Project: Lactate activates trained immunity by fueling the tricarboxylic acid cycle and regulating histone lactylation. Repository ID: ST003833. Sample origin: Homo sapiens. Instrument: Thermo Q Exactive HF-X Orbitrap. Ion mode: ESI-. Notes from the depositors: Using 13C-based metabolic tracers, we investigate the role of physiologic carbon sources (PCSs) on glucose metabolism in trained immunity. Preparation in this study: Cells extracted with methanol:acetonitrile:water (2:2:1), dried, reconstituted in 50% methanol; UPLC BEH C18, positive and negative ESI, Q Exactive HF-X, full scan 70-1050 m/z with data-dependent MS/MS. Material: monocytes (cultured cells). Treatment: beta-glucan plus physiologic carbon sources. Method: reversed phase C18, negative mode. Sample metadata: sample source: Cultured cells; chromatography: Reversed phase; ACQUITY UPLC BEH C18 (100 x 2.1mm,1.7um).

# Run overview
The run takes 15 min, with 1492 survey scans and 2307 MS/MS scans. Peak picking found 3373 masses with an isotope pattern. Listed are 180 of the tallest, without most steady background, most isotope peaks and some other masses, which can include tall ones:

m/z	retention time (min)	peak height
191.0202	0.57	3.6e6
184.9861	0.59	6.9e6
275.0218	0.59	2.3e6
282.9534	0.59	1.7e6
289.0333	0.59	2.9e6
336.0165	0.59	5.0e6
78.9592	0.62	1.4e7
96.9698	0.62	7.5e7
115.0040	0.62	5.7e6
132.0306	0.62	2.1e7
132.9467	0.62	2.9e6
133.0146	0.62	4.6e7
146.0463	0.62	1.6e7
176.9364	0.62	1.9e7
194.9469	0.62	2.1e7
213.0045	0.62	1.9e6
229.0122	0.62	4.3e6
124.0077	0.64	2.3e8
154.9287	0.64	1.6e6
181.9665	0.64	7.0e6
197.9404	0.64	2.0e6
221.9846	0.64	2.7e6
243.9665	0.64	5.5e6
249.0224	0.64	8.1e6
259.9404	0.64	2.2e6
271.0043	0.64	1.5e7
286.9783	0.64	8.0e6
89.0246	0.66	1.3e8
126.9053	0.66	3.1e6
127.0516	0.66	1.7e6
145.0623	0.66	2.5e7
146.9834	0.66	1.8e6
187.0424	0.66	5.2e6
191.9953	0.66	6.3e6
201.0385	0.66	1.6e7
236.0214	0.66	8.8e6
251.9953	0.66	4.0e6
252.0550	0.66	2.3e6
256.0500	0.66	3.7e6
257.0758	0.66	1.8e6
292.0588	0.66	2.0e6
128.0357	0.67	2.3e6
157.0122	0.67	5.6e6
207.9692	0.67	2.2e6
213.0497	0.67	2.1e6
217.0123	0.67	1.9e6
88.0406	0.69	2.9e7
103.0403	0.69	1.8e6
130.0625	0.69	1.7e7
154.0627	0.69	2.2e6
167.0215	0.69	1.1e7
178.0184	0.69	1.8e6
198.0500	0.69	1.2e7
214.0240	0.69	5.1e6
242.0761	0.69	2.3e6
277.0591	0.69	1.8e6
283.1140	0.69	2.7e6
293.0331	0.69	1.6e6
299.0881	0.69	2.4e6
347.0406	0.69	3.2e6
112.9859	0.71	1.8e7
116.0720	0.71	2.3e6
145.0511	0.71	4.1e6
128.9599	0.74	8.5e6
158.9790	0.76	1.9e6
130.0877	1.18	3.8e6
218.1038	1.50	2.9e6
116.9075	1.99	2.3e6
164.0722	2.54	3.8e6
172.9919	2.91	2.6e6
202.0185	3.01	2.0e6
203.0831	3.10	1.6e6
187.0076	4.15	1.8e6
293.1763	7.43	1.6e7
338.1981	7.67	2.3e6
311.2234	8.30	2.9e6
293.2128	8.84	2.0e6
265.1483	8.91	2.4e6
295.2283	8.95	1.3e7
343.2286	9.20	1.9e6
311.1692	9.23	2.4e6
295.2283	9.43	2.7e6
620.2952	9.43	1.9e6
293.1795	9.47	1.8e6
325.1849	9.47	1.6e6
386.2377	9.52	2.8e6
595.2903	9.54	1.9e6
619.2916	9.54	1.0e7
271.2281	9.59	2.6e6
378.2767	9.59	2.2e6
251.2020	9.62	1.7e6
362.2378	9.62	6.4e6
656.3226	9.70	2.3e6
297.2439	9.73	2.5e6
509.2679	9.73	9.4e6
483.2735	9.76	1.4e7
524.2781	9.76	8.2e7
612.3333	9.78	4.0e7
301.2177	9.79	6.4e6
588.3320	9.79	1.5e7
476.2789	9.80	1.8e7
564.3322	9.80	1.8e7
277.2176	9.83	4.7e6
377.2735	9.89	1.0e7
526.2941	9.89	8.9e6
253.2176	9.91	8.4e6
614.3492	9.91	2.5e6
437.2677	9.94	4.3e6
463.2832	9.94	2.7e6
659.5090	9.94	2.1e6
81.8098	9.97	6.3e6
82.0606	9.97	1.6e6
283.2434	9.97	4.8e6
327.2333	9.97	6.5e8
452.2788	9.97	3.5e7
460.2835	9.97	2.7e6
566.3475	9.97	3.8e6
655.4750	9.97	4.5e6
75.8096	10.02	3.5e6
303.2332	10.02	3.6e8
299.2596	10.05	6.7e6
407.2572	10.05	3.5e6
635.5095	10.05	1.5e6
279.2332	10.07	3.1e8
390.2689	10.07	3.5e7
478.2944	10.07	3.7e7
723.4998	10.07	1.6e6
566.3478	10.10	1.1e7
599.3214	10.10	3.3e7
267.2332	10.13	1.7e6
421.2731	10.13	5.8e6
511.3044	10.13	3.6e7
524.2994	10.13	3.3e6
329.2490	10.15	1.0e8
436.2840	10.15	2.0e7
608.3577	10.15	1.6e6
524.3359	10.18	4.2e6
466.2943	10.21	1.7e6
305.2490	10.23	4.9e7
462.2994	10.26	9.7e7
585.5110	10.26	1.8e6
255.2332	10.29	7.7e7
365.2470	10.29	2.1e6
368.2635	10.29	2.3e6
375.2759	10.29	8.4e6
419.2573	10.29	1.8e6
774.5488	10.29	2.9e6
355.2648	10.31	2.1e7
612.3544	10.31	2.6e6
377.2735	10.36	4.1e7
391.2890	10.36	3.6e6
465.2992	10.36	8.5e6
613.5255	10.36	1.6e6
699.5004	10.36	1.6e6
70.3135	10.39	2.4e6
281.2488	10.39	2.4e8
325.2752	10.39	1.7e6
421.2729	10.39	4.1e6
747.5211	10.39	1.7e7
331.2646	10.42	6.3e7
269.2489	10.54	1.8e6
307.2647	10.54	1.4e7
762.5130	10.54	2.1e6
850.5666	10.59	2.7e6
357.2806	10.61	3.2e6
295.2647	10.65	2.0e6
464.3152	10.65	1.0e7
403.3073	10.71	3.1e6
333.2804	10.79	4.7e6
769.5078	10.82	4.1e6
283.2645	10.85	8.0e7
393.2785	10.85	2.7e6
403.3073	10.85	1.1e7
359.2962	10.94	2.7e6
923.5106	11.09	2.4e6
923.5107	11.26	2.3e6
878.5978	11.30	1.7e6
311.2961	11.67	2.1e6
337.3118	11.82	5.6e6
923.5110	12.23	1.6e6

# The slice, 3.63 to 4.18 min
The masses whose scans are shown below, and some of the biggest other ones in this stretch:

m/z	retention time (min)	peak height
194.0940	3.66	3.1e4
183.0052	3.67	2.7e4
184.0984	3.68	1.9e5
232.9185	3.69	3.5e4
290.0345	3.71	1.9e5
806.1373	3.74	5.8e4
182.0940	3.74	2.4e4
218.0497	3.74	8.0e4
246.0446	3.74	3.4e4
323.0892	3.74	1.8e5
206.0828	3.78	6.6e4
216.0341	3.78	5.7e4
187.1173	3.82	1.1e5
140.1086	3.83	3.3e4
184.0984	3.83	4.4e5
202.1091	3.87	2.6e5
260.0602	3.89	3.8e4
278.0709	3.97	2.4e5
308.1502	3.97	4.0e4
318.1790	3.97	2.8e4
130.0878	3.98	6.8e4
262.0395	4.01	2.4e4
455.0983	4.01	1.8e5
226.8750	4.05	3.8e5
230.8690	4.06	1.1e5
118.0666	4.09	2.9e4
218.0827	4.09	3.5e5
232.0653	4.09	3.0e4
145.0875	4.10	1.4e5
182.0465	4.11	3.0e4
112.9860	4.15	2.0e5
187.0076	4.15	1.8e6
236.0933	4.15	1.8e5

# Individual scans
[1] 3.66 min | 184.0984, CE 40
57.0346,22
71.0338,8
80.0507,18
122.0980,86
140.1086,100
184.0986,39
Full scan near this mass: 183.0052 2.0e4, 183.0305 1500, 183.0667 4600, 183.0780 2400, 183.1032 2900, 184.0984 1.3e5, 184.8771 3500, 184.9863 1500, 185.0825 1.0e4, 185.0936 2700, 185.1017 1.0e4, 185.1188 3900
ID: Ion C9H14NO3-, likely [M-H]- of C9H15NO3; structure open.
Annotated peaks:
- m/z 57.0346 C3H5O-
- m/z 80.0507 C5H6N-
- m/z 122.0980 C8H12N- loss of CH2O3
- m/z 140.1086 C8H14NO- loss of CO2
- m/z 184.0986 C9H14NO3- (precursor)

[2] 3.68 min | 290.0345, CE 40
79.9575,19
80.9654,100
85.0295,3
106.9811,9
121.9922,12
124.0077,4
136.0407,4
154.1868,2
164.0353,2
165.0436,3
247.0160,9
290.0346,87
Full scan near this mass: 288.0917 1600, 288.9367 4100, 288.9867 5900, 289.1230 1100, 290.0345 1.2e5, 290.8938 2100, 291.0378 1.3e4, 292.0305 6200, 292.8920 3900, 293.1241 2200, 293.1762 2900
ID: Ion C10H12NO7S-, likely [M-H]- of C10H13NO7S; structure open.
Annotated peaks:
- m/z 80.9654 HO3S-
- m/z 106.9811 C2H3O3S-
- m/z 121.9922 C2H4NO3S-
- m/z 124.0077 C2H6NO3S-
- m/z 136.0407 C7H6NO2-
- m/z 290.0346 C10H12NO7S- (precursor)

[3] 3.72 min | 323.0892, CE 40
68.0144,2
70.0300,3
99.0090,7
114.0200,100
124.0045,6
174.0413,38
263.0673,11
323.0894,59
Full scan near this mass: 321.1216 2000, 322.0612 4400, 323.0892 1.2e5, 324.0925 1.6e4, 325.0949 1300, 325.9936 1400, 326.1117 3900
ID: Neutral losses: C2H4O2 to 263.0673. Candidate ion formulas, none certain: C14H15N2O7- 0.74. If right, neutral C14H16N2O7, [M-H]-. Under C14H15N2O7-: fragments: 263.0673 C12H11N2O5-, 174.0413 C6H8NO5-, 114.0200 C4H4NO3-, 99.0090 C4H3O3-. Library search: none.

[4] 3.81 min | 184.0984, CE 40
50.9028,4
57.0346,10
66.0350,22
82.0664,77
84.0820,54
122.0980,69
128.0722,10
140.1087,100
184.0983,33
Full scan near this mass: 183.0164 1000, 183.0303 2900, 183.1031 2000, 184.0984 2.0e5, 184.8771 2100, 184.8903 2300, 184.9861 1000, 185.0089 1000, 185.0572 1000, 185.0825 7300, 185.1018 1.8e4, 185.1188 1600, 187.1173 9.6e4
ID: Ion C9H14NO3-, likely [M-H]- of C9H15NO3; structure open.
Chance of each structure for C9H15NO3 [M-H]-:
- 19% 6-methyl-3-(2-methylpropyl)morpholine-2,5-dione, CC(C)CC1NC(=O)C(C)OC1=O
- 17% 4-methyl-2-(prop-2-enoylamino)pentanoic acid, C=CC(=O)NC(CC(C)C)C(=O)O
- 8% CC(C)CC1=NOC(C)(C(=O)O)C1
- 4% 5-acetyl-4-butyl-1,3-oxazolidin-2-one, CCCCC1NC(=O)OC1C(C)=O
- 4% 3-butyl-5-methyl-4H-1,2-oxazole-5-carboxylic acid, CCCCC1=NOC(C)(C(=O)O)C1
- 48% something else
Annotated peaks:
- m/z 57.0346 C3H5O-
- m/z 66.0350 C4H4N-
- m/z 82.0664 C5H8N-
- m/z 84.0820 C5H10N-
- m/z 122.0980 C8H12N- loss of CH2O3
- m/z 128.0722 C6H10NO2- loss of C3H4O
- m/z 140.1087 C8H14NO- loss of CO2
- m/z 184.0983 C9H14NO3- (precursor)

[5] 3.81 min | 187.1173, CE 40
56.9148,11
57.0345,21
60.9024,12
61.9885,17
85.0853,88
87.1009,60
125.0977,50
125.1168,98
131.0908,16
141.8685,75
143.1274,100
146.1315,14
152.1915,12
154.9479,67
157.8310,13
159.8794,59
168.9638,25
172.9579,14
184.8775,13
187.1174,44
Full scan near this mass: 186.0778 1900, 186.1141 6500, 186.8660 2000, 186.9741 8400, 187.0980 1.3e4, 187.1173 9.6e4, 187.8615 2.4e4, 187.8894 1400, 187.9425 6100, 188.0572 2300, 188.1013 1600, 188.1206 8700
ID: Neutral losses: CO2 to 143.1274. No confident formula. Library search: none.

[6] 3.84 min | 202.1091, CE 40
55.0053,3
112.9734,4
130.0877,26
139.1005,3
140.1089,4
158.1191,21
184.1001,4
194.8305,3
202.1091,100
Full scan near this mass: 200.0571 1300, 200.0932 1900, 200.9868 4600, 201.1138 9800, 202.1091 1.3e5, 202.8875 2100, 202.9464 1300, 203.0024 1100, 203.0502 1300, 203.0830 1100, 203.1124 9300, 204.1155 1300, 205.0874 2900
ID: Ion C9H16NO4-, likely [M-H]- of C9H17NO4; structure open.
Chance of each structure for C9H17NO4 [M-H]-:
- 23% N-Lactoyl-leucine (N-Lac-Leu), CC(C)CC(NC(=O)C(C)O)C(=O)O
- 4% N-Lactoyl-isoleucine (N-Lac-Ile), CCC(C)C(NC(=O)C(C)O)C(=O)O (in silico)
- 73% something else
Annotated peaks:
- m/z 130.0877 C6H12NO2- loss of C3H4O2
- m/z 140.1089 C8H14NO- loss of CH2O3
- m/z 158.1191 C8H16NO2- loss of CO2
- m/z 202.1091 C9H16NO4- (precursor)

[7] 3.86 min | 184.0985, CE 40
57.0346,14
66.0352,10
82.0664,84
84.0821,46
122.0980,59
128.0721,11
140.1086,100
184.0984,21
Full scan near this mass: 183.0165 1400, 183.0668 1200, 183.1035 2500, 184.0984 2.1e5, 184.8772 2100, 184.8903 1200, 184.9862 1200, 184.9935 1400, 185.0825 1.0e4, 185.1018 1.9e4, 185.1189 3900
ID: Ion C9H14NO3-, likely [M-H]- of C9H15NO3; structure open.
Chance of each structure for C9H15NO3 [M-H]-:
- 19% 6-methyl-3-(2-methylpropyl)morpholine-2,5-dione, CC(C)CC1NC(=O)C(C)OC1=O
- 17% 4-methyl-2-(prop-2-enoylamino)pentanoic acid, C=CC(=O)NC(CC(C)C)C(=O)O
- 8% CC(C)CC1=NOC(C)(C(=O)O)C1
- 4% 5-acetyl-4-butyl-1,3-oxazolidin-2-one, CCCCC1NC(=O)OC1C(C)=O
- 4% 3-butyl-5-methyl-4H-1,2-oxazole-5-carboxylic acid, CCCCC1=NOC(C)(C(=O)O)C1
- 48% something else
Annotated peaks:
- m/z 57.0346 C3H5O-
- m/z 66.0352 C4H4N-
- m/z 82.0664 C5H8N-
- m/z 84.0821 C5H10N-
- m/z 122.0980 C8H12N- loss of CH2O3
- m/z 128.0721 C6H10NO2- loss of C3H4O
- m/z 140.1086 C8H14NO- loss of CO2
- m/z 184.0984 C9H14NO3- (precursor)

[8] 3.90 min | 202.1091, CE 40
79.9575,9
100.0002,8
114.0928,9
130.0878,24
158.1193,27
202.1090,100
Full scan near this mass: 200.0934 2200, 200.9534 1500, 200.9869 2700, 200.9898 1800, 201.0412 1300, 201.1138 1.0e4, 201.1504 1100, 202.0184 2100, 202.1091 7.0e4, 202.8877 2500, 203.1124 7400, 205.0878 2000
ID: Ion C9H16NO4-, likely [M-H]- of C9H17NO4; structure open.
Chance of each structure for C9H17NO4 [M-H]-:
- 23% N-Lactoyl-leucine (N-Lac-Leu), CC(C)CC(NC(=O)C(C)O)C(=O)O
- 77% something else
Annotated peaks:
- m/z 114.0928 C6H12NO- loss of C3H4O3
- m/z 130.0878 C6H12NO2- loss of C3H4O2
- m/z 158.1193 C8H16NO2- loss of CO2
- m/z 202.1090 C9H16NO4- (precursor)

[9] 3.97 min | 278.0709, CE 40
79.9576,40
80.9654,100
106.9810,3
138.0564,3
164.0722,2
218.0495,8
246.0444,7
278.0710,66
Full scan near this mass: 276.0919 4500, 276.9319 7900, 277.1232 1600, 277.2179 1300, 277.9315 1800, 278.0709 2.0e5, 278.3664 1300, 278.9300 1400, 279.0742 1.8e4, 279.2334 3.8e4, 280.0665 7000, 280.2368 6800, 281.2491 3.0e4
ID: Ion C10H16NO6S-, likely [M-H]- of C10H17NO6S; structure open.
Annotated peaks:
- m/z 80.9654 HO3S-
- m/z 218.0495 C8H12NO4S- loss of C2H4O2
- m/z 246.0444 C9H12NO5S- loss of CH4O
- m/z 278.0710 C10H16NO6S- (precursor)

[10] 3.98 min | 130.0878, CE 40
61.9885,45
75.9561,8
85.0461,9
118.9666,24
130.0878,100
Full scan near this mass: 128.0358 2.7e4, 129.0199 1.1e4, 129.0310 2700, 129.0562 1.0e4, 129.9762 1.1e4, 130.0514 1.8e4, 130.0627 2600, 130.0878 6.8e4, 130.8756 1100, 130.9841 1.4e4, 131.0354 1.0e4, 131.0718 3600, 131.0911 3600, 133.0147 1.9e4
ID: The ion is C6H12NO2-.

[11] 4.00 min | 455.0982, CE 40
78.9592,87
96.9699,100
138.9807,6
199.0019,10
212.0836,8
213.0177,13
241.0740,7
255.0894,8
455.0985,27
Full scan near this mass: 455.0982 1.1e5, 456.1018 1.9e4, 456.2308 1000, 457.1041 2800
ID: flavin mononucleotide, C17H21N4O9P, [M-H]-, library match (level 2). SMILES c1(=O)[nH]c(=O)nc2n(CC(O)C(O)C(O)COP(=O)(O)O)c3cc(C)c(C)cc3nc1-2.
Annotated peaks:
- m/z 78.9592 O3P- metaphosphate
- m/z 96.9699 H2O4P- dihydrogen phosphate
- m/z 455.0985 C17H20N4O9P- (precursor)

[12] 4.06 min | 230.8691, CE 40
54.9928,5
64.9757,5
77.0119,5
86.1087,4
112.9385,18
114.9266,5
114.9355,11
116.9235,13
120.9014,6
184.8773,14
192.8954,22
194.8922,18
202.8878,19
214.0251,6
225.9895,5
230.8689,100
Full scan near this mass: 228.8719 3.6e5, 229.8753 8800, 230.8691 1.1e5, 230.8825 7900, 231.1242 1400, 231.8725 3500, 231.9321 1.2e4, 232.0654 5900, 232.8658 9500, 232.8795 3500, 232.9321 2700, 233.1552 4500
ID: Likely inorganic or metal-containing ion.

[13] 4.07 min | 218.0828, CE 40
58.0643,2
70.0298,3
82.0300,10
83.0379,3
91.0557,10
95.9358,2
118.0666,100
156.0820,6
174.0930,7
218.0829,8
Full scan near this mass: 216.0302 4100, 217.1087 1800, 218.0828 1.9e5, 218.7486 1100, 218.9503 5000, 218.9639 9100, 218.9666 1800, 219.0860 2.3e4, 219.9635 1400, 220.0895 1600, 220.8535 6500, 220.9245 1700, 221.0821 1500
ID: Ion C12H12NO3-, likely [M-H]- of C12H13NO3; structure open.
Chance of each structure for C12H13NO3 [M-H]-:
- 17% 3-phenyl-2-(prop-2-enoylamino)propanoic acid, C=CC(=O)NC(Cc1ccccc1)C(=O)O
- 83% something else
Annotated peaks:
- m/z 82.0300 C4H4NO-
- m/z 91.0557 C7H7-
- m/z 118.0666 C8H8N-
- m/z 156.0820 C11H10N- loss of CH2O3
- m/z 174.0930 C11H12NO- loss of CO2
- m/z 218.0829 C12H12NO3- (precursor)

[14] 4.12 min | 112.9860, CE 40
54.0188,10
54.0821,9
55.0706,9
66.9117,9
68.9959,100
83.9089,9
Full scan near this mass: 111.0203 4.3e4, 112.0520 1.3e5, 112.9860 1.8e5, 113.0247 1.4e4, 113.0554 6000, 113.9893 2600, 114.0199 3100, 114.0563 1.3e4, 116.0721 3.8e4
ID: Ion C2F3O2-, likely [M-H]- of C2HF3O2; structure open. Likely class: Carboxylic acids and derivatives.
Chance of each structure for C2HF3O2 [M-H]-:
- 50% Trifluoroacetic acid, O=C(O)C(F)(F)F
- 9% 2,2-difluoro-2-hydroxyacetyl fluoride, O=C(F)C(O)(F)F
- 4% 3,3,4-trifluorodioxetane, FC1OOC1(F)F
- 37% something else
Annotated peaks:
- m/z 68.9959 CF3- loss of CO2

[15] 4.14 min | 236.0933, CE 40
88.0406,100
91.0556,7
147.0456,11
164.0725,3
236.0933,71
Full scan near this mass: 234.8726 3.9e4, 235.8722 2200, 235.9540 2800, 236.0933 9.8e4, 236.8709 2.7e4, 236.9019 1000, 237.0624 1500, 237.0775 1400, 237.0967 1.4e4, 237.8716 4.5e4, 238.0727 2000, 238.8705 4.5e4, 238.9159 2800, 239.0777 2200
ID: Likely N-lactoyl-phenylalanine, CC(O)C(=O)NC(Cc1ccccc1)C(=O)O or a close isomer (C12H15NO4, [M-H]-).
Chance of each structure for C12H15NO4 [M-H]-:
- 49% N-lactoyl-phenylalanine, CC(O)C(=O)NC(Cc1ccccc1)C(=O)O
- 11% 1-carboxyethylphenylalanine, CC(NC(Cc1ccccc1)C(=O)O)C(=O)O
- 3% 2-[(2-methoxyacetyl)amino]-3-phenylpropanoic acid, COCC(=O)NC(Cc1ccccc1)C(=O)O
- 37% something else
Annotated peaks:
- m/z 88.0406 C3H6NO2-
- m/z 91.0556 C7H7-
- m/z 147.0456 C9H7O2- loss of C3H7NO2
- m/z 236.0933 C12H14NO4- (precursor)

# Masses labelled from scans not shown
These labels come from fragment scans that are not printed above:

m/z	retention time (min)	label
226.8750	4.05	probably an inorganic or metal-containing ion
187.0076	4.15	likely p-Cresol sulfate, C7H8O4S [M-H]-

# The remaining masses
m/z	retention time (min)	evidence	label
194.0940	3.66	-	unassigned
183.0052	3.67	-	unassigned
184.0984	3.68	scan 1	probably C9H15NO3 [M-H]-
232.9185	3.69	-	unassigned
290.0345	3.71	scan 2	probably C10H13NO7S [M-H]-
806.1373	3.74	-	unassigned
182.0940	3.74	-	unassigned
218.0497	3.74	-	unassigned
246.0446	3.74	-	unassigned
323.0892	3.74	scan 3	unassigned
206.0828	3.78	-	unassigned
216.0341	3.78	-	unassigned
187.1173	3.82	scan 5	unassigned
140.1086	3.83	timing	probably an in-source fragment of the molecule that gives 184.0984 (C9H15NO3)
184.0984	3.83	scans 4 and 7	probably C9H15NO3 [M-H]-
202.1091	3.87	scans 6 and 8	probably C9H17NO4 [M-H]-
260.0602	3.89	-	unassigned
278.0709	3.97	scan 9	probably C10H17NO6S [M-H]-
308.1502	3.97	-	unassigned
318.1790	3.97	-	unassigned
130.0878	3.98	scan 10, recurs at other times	probably C6H12NO2- (perhaps background, or a peak's tail)
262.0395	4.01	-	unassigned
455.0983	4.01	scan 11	putatively flavin mononucleotide, C17H21N4O9P [M-H]-
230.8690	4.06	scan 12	probably an inorganic or metal-containing ion
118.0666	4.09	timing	probably an in-source fragment of the molecule that gives 218.0827 (C12H13NO3)
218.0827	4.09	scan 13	probably C12H13NO3 [M-H]-
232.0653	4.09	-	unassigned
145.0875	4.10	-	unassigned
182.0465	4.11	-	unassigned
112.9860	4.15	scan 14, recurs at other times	probably C2HF3O2 [M-H]- (perhaps background, or a peak's tail)
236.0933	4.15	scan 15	likely N-lactoyl-phenylalanine or an isomer, C12H15NO4 [M-H]-

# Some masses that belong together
- At 3.83 min, 2 masses probably come from one molecule, C9H15NO3: 184.0984 [M-H]- and 140.1086 fragment.
- At 4.09 min, 2 masses probably come from one molecule, C12H13NO3: 218.0827 [M-H]- and 118.0666 fragment.